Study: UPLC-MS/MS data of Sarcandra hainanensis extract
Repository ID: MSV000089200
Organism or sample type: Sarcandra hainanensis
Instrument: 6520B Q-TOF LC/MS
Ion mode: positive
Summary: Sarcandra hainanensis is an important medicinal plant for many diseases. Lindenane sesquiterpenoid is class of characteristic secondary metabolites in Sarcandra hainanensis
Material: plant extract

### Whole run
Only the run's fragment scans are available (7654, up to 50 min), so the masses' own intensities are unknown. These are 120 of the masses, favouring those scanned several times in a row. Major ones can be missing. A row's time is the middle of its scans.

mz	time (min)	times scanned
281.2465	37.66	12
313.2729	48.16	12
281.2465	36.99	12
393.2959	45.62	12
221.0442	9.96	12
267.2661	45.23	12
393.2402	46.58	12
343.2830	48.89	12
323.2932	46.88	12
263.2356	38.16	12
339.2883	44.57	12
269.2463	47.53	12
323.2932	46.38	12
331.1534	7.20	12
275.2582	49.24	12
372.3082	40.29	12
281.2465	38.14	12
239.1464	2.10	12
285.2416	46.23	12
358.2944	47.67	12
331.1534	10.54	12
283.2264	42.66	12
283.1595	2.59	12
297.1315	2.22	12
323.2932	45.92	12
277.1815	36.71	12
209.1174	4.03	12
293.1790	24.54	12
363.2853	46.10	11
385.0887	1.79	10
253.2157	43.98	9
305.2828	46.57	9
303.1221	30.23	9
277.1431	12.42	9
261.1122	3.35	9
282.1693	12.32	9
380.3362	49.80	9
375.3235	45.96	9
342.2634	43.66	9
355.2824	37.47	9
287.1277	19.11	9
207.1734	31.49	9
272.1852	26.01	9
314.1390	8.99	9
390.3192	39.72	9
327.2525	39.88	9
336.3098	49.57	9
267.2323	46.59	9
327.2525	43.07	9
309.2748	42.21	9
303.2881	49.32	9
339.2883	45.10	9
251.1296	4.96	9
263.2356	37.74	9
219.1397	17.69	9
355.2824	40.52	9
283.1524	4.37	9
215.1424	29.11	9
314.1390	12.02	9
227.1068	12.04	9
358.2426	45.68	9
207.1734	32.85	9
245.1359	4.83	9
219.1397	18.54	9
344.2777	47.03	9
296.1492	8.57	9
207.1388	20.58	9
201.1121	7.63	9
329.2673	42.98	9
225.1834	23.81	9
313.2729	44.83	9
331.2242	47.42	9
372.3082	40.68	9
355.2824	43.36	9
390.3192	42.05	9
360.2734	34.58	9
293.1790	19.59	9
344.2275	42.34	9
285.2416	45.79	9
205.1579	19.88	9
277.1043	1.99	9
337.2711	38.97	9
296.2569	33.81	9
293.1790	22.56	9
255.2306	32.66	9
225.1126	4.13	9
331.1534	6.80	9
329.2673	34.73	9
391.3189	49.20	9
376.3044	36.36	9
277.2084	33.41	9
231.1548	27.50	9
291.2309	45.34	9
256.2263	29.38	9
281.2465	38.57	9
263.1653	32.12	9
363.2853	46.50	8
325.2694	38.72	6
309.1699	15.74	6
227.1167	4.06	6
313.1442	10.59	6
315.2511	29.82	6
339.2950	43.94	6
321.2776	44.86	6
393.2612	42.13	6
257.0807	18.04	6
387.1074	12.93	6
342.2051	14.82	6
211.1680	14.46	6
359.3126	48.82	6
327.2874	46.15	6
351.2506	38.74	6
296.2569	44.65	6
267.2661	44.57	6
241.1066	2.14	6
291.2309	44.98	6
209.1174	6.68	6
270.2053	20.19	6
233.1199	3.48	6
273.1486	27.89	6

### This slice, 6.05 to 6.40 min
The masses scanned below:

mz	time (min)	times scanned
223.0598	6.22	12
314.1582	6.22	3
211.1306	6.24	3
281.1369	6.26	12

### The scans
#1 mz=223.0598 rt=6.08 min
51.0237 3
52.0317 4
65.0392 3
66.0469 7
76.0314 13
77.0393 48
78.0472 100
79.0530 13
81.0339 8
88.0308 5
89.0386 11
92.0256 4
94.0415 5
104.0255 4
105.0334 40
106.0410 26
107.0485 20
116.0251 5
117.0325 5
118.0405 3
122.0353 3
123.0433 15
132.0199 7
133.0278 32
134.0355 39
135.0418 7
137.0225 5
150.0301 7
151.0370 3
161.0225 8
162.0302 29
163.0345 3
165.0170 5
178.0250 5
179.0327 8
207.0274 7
C11H10O5, seen as [M+H]+. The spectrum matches Isofraxidin, COc1cc2ccc(=O)oc2c(OC)c1O (MSI level 2). The isomer Fraxidin (COc1cc2ccc(=O)oc2c(O)c1OC) fits about as well. (Phenylpropanoids and polyketides > Coumarins and derivatives).
Peak assignments: 207.0274 C10H7O5+ (loss of CH4); 179.0327 C9H7O4+ (loss of C2H4O); 165.0170 C8H5O4+ (loss of C3H6O); 161.0225 C9H5O3+ (loss of C2H6O2); 151.0370 C8H7O3+ (loss of C3H4O2); 137.0225 C7H5O3+ (loss of C4H6O2); 133.0278 C8H5O2+ (loss of C3H6O3); 123.0433 C7H7O2+; 117.0325 C8H5O+; 107.0485 C7H7O+; 105.0334 C7H5O+; 89.0386 C7H5+; 81.0339 C5H5O+; 77.0393 C6H5+

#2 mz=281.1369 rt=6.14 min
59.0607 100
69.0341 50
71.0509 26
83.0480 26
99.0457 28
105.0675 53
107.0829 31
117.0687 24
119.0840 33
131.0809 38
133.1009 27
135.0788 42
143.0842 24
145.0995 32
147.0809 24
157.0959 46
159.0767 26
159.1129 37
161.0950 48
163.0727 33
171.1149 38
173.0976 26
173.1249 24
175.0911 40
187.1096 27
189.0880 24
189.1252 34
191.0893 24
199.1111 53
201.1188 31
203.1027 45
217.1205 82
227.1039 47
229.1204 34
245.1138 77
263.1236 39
Ion C15H21O5+, likely [M+H]+ of C15H20O5; structure open.

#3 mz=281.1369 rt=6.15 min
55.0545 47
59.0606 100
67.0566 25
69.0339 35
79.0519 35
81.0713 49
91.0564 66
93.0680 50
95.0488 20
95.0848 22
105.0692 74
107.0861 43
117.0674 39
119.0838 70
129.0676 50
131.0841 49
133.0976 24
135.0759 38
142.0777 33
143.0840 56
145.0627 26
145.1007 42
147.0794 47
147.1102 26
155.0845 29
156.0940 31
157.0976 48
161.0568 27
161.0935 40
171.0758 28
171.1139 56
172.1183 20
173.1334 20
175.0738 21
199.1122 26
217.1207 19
Ion C15H21O5+, likely [M+H]+ of C15H20O5; structure open.
Peak assignments: 217.1207 C14H17O2+ (loss of CH2O2 + H2O); 199.1122 C14H15O+; 175.0738 C11H11O2+; 155.0845 C12H11+; 147.0794 C10H11O+; 145.0627 C10H9O+; 143.0840 C11H11+; 119.0838 C9H11+; 107.0861 C8H11+; 105.0692 C8H9+; 95.0848 C7H11+; 95.0488 C6H7O+; 93.0680 C7H9+; 69.0339 C4H5O+; 55.0545 C4H7+

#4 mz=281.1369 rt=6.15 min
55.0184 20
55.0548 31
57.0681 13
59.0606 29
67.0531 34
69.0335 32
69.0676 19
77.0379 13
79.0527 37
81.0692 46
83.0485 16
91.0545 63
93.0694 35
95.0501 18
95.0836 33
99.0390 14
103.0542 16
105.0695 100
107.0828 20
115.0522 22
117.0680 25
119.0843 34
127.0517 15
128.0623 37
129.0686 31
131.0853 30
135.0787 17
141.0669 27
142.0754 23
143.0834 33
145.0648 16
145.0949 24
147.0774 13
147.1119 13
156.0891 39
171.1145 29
Ion C15H21O5+, likely [M+H]+ of C15H20O5; structure open.
Peak assignments: 171.1145 C13H15+; 145.0648 C10H9O+; 143.0834 C11H11+; 135.0787 C9H11O+; 119.0843 C9H11+; 117.0680 C9H9+; 115.0522 C9H7+; 105.0695 C8H9+; 103.0542 C8H7+; 95.0836 C7H11+; 95.0501 C6H7O+; 93.0694 C7H9+; 91.0545 C7H7+; 83.0485 C5H7O+; 81.0692 C6H9+; 79.0527 C6H7+; 77.0379 C6H5+; 69.0335 C4H5O+; 67.0531 C5H7+; 57.0681 C4H9+; 55.0548 C4H7+; 55.0184 C3H3O+

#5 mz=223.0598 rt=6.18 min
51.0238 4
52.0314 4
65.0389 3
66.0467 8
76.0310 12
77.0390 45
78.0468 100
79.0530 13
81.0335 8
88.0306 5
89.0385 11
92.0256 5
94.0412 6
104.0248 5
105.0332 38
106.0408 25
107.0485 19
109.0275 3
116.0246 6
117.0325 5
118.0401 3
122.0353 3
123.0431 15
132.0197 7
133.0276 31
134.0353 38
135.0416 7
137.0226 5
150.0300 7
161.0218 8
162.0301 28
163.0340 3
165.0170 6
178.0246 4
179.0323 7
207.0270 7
Level 2: Isofraxidin | C11H10O5 | [M+H]+ | COc1cc2ccc(=O)oc2c(OC)c1O Could also be Fraxidin (COc1cc2ccc(=O)oc2c(O)c1OC). Compound class: Coumarins and derivatives.
Peak assignments: 207.0270 C10H7O5+ (loss of CH4); 179.0323 C9H7O4+ (loss of C2H4O); 165.0170 C8H5O4+ (loss of C3H6O); 161.0218 C9H5O3+ (loss of C2H6O2); 137.0226 C7H5O3+ (loss of C4H6O2); 133.0276 C8H5O2+ (loss of C3H6O3); 123.0431 C7H7O2+; 117.0325 C8H5O+; 109.0275 C6H5O2+; 107.0485 C7H7O+; 105.0332 C7H5O+; 89.0385 C7H5+; 81.0335 C5H5O+; 77.0390 C6H5+

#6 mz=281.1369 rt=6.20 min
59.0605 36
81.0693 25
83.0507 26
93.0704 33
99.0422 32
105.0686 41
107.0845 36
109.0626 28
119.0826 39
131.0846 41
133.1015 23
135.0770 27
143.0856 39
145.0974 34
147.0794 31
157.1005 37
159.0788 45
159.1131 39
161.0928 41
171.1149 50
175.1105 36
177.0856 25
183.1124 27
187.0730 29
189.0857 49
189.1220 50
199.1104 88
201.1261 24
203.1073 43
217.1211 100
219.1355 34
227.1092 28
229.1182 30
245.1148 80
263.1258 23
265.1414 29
[M+H]+ of C15H20O5; a weak lead is Artemisitene, C=C1C(=O)OC2OC3(C)CCC4C(C)CCC1C24OO3 or something close to it. Likely class: Prenol lipids.
Ranked candidates for C15H20O5 [M+H]+: Artemisitene, C=C1C(=O)OC2OC3(C)CCC4C(C)CCC1C24OO3 (47%); other (53%)
Peak assignments: 263.1258 C15H19O4+ (loss of H2O); 245.1148 C15H17O3+ (loss of 2 H2O); 219.1355 C14H19O2+ (loss of CH2O3); 217.1211 C14H17O2+ (loss of CH2O2 + H2O); 203.1073 C13H15O2+ (loss of C2H6O3); 201.1261 C14H17O+ (loss of CH4O4); 199.1104 C14H15O+; 187.0730 C12H11O2+; 175.1105 C12H15O+; 171.1149 C13H15+; 159.0788 C11H11O+; 157.1005 C12H13+; 147.0794 C10H11O+; 143.0856 C11H11+; 107.0845 C8H11+; 105.0686 C8H9+; 99.0422 C5H7O2+; 93.0704 C7H9+; 81.0693 C6H9+

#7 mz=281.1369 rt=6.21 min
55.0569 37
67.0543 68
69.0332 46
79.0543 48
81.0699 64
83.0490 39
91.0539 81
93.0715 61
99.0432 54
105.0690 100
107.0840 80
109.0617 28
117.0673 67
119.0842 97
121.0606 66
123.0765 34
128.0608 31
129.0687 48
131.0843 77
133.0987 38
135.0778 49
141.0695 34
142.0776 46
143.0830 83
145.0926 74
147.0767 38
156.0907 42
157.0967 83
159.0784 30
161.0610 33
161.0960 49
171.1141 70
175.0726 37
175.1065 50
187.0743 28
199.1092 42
Ion C15H21O5+, likely [M+H]+ of C15H20O5; structure open.
Peak assignments: 199.1092 C14H15O+; 187.0743 C12H11O2+; 161.0960 C11H13O+; 159.0784 C11H11O+; 141.0695 C11H9+; 119.0842 C9H11+; 107.0840 C8H11+; 105.0690 C8H9+; 99.0432 C5H7O2+; 91.0539 C7H7+; 83.0490 C5H7O+; 81.0699 C6H9+; 79.0543 C6H7+; 69.0332 C4H5O+; 67.0543 C5H7+

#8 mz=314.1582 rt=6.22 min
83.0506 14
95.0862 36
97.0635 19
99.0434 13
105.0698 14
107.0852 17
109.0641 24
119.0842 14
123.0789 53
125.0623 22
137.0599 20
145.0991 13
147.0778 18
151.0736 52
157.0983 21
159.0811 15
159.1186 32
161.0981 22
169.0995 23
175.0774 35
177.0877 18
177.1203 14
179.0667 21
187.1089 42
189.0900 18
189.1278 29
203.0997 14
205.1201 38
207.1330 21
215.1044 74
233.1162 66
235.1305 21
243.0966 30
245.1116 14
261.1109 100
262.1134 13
Ion formula probably C15H24NO6+.
Peak assignments: 261.1109 C15H17O4+ (loss of 2 H2O + NH3); 235.1305 C14H19O3+ (loss of CH5NO3); 233.1162 C14H17O3+; 215.1044 C14H15O2+; 205.1201 C13H17O2+; 189.1278 C13H17O+; 189.0900 C12H13O2+; 169.0995 C13H13+; 159.0811 C11H11O+; 151.0736 C9H11O2+; 137.0599 C8H9O2+; 123.0789 C8H11O+; 119.0842 C9H11+; 109.0641 C7H9O+; 107.0852 C8H11+; 105.0698 C8H9+; 99.0434 C5H7O2+; 97.0635 C6H9O+; 95.0862 C7H11+

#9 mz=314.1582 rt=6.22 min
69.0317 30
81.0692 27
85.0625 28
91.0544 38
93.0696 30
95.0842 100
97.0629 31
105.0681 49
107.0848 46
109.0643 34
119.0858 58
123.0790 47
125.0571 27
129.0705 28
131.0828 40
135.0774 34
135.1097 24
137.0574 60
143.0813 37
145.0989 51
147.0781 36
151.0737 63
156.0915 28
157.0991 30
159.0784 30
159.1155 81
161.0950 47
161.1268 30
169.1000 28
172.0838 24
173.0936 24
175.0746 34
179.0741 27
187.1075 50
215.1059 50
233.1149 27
Ion C15H24NO6+, likely [M+NH4]+ of C15H20O6; structure open.
Ranked candidates for C15H20O6 [M+NH4]+: Cyclocalopin A, CC1=CCC2(C(O)C1=O)C1C(C)COC(=O)C1OC2(C)O (10%); other (90%)
Peak assignments: 233.1149 C14H17O3+; 215.1059 C14H15O2+; 173.0936 C12H13O+; 169.1000 C13H13+; 161.0950 C11H13O+; 159.1155 C12H15+; 159.0784 C11H11O+; 157.0991 C12H13+; 151.0737 C9H11O2+; 123.0790 C8H11O+; 119.0858 C9H11+; 109.0643 C7H9O+; 107.0848 C8H11+; 105.0681 C8H9+; 97.0629 C6H9O+; 95.0842 C7H11+; 93.0696 C7H9+; 91.0544 C7H7+; 81.0692 C6H9+; 69.0317 C4H5O+

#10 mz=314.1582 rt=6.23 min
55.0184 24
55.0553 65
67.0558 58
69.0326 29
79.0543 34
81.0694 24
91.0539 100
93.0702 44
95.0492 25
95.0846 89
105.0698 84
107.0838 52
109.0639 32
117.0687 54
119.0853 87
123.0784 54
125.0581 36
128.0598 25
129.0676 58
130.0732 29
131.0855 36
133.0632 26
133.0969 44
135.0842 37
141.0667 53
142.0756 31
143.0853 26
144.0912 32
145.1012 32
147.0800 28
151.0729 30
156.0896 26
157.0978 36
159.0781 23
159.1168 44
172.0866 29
Ion formula probably C15H24NO6+.
Peak assignments: 159.1168 C12H15+; 159.0781 C11H11O+; 147.0800 C10H11O+; 143.0853 C11H11+; 133.0632 C9H9O+; 125.0581 C7H9O2+; 123.0784 C8H11O+; 119.0853 C9H11+; 117.0687 C9H9+; 109.0639 C7H9O+; 107.0838 C8H11+; 105.0698 C8H9+; 95.0846 C7H11+; 95.0492 C6H7O+; 93.0702 C7H9+; 91.0539 C7H7+; 81.0694 C6H9+; 79.0543 C6H7+; 69.0326 C4H5O+; 55.0553 C4H7+; 55.0184 C3H3O+

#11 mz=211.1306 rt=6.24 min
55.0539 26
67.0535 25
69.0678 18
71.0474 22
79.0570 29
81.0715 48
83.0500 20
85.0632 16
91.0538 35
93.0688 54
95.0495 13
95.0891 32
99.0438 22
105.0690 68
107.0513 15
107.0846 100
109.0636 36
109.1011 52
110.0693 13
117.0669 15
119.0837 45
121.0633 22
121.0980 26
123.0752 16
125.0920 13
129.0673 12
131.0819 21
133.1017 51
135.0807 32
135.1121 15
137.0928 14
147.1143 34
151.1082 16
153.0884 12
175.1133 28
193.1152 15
Ion C12H19O3+, likely [M+H]+ of C12H18O3; structure open.
Peak assignments: 135.0807 C9H11O+ (loss of C3H8O2); 121.0633 C8H9O+ (loss of C4H10O2); 119.0837 C9H11+ (loss of C3H8O3); 109.1011 C8H13+; 109.0636 C7H9O+; 107.0846 C8H11+; 105.0690 C8H9+; 99.0438 C5H7O2+; 95.0495 C6H7O+; 93.0688 C7H9+; 91.0538 C7H7+; 85.0632 C5H9O+; 83.0500 C5H7O+; 71.0474 C4H7O+; 67.0535 C5H7+; 55.0539 C4H7+

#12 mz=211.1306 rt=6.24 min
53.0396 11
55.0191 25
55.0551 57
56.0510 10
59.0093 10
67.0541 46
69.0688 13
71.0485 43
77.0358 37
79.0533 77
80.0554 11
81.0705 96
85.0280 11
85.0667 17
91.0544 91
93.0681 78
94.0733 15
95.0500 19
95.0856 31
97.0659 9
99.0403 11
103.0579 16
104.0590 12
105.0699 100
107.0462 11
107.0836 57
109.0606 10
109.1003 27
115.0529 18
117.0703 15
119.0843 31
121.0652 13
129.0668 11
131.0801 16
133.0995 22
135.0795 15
[M+H]+ of C12H18O3; best candidate, uncertain: Jasmonic acid, CCC=CCC1C(=O)CCC1CC(=O)O.
Ranked candidates for C12H18O3 [M+H]+: Jasmonic acid, CCC=CCC1C(=O)CCC1CC(=O)O (58%); CCCCC=CC1CC2OC(=O)CC2O1 (6%); other (36%)
Peak assignments: 135.0795 C9H11O+ (loss of C3H8O2); 121.0652 C8H9O+ (loss of C4H10O2); 119.0843 C9H11+ (loss of C3H8O3); 117.0703 C9H9+; 115.0529 C9H7+; 109.1003 C8H13+; 107.0836 C8H11+; 105.0699 C8H9+; 95.0856 C7H11+; 95.0500 C6H7O+; 93.0681 C7H9+; 91.0544 C7H7+; 85.0280 C4H5O2+; 81.0705 C6H9+; 79.0533 C6H7+; 71.0485 C4H7O+; 69.0688 C5H9+; 67.0541 C5H7+; 55.0551 C4H7+; 55.0191 C3H3O+; 53.0396 C4H5+

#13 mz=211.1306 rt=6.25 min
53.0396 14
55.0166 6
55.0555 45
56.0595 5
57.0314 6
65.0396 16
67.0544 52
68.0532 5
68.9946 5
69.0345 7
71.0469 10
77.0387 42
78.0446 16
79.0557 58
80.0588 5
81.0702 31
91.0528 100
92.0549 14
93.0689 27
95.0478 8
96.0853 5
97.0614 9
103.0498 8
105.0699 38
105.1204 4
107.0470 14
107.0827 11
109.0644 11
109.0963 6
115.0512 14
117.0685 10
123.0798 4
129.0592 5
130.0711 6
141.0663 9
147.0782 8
Ion C12H19O3+, likely [M+H]+ of C12H18O3; structure open.
Peak assignments: 147.0782 C10H11O+; 117.0685 C9H9+; 109.0644 C7H9O+; 107.0470 C7H7O+; 105.0699 C8H9+; 95.0478 C6H7O+; 93.0689 C7H9+; 91.0528 C7H7+; 81.0702 C6H9+; 77.0387 C6H5+; 69.0345 C4H5O+; 67.0544 C5H7+; 65.0396 C5H5+; 55.0555 C4H7+; 55.0166 C3H3O+; 53.0396 C4H5+

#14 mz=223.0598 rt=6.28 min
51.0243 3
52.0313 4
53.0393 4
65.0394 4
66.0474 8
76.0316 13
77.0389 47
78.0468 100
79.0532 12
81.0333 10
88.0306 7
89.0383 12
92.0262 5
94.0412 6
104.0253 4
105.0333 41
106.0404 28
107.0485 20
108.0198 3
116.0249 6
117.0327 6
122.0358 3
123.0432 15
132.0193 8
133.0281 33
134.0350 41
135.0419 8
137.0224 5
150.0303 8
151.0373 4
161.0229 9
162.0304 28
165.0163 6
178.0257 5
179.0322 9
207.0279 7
Isofraxidin, C11H10O5, [M+H]+, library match (level 2). SMILES COc1cc2ccc(=O)oc2c(OC)c1O Ambiguous: Fraxidin (COc1cc2ccc(=O)oc2c(O)c1OC) fits too. (Phenylpropanoids and polyketides > Coumarins and derivatives).
Peak assignments: 207.0279 C10H7O5+ (loss of CH4); 179.0322 C9H7O4+ (loss of C2H4O); 165.0163 C8H5O4+ (loss of C3H6O); 161.0229 C9H5O3+ (loss of C2H6O2); 151.0373 C8H7O3+ (loss of C3H4O2); 137.0224 C7H5O3+ (loss of C4H6O2); 135.0419 C8H7O2+ (loss of C3H4O3); 133.0281 C8H5O2+ (loss of C3H6O3); 123.0432 C7H7O2+; 117.0327 C8H5O+; 107.0485 C7H7O+; 105.0333 C7H5O+; 89.0383 C7H5+; 81.0333 C5H5O+; 79.0532 C6H7+; 77.0389 C6H5+; 53.0393 C4H5+

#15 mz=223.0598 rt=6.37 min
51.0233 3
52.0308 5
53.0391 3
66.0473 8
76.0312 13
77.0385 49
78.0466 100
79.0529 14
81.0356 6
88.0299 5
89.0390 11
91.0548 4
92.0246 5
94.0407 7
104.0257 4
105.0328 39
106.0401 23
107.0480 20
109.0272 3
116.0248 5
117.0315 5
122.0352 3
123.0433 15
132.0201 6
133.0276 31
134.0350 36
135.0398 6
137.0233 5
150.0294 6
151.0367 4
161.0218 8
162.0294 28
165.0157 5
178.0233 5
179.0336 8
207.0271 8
[M+H]+, C11H10O5, COc1cc2ccc(=O)oc2c(OC)c1O, Isofraxidin [level 2] Ambiguous: Fraxidin (COc1cc2ccc(=O)oc2c(O)c1OC) fits too. (Phenylpropanoids and polyketides > Coumarins and derivatives).
Peak assignments: 207.0271 C10H7O5+ (loss of CH4); 179.0336 C9H7O4+ (loss of C2H4O); 161.0218 C9H5O3+ (loss of C2H6O2); 151.0367 C8H7O3+ (loss of C3H4O2); 137.0233 C7H5O3+ (loss of C4H6O2); 133.0276 C8H5O2+ (loss of C3H6O3); 123.0433 C7H7O2+; 117.0315 C8H5O+; 109.0272 C6H5O2+; 107.0480 C7H7O+; 105.0328 C7H5O+; 89.0390 C7H5+; 77.0385 C6H5+; 53.0391 C4H5+

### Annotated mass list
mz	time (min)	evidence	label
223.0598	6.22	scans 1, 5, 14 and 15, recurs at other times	putatively Isofraxidin or an isomer, C11H10O5 [M+H]+ (perhaps background, or a peak's tail)
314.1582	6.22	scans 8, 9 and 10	probably C15H20O6 [M+NH4]+
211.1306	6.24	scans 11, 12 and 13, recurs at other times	tentatively Jasmonic acid, C12H18O3 [M+H]+ (perhaps background, or a peak's tail)
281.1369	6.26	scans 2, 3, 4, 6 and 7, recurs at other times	tentatively Artemisitene or an isomer, C15H20O5 [M+H]+ (perhaps background, or a peak's tail)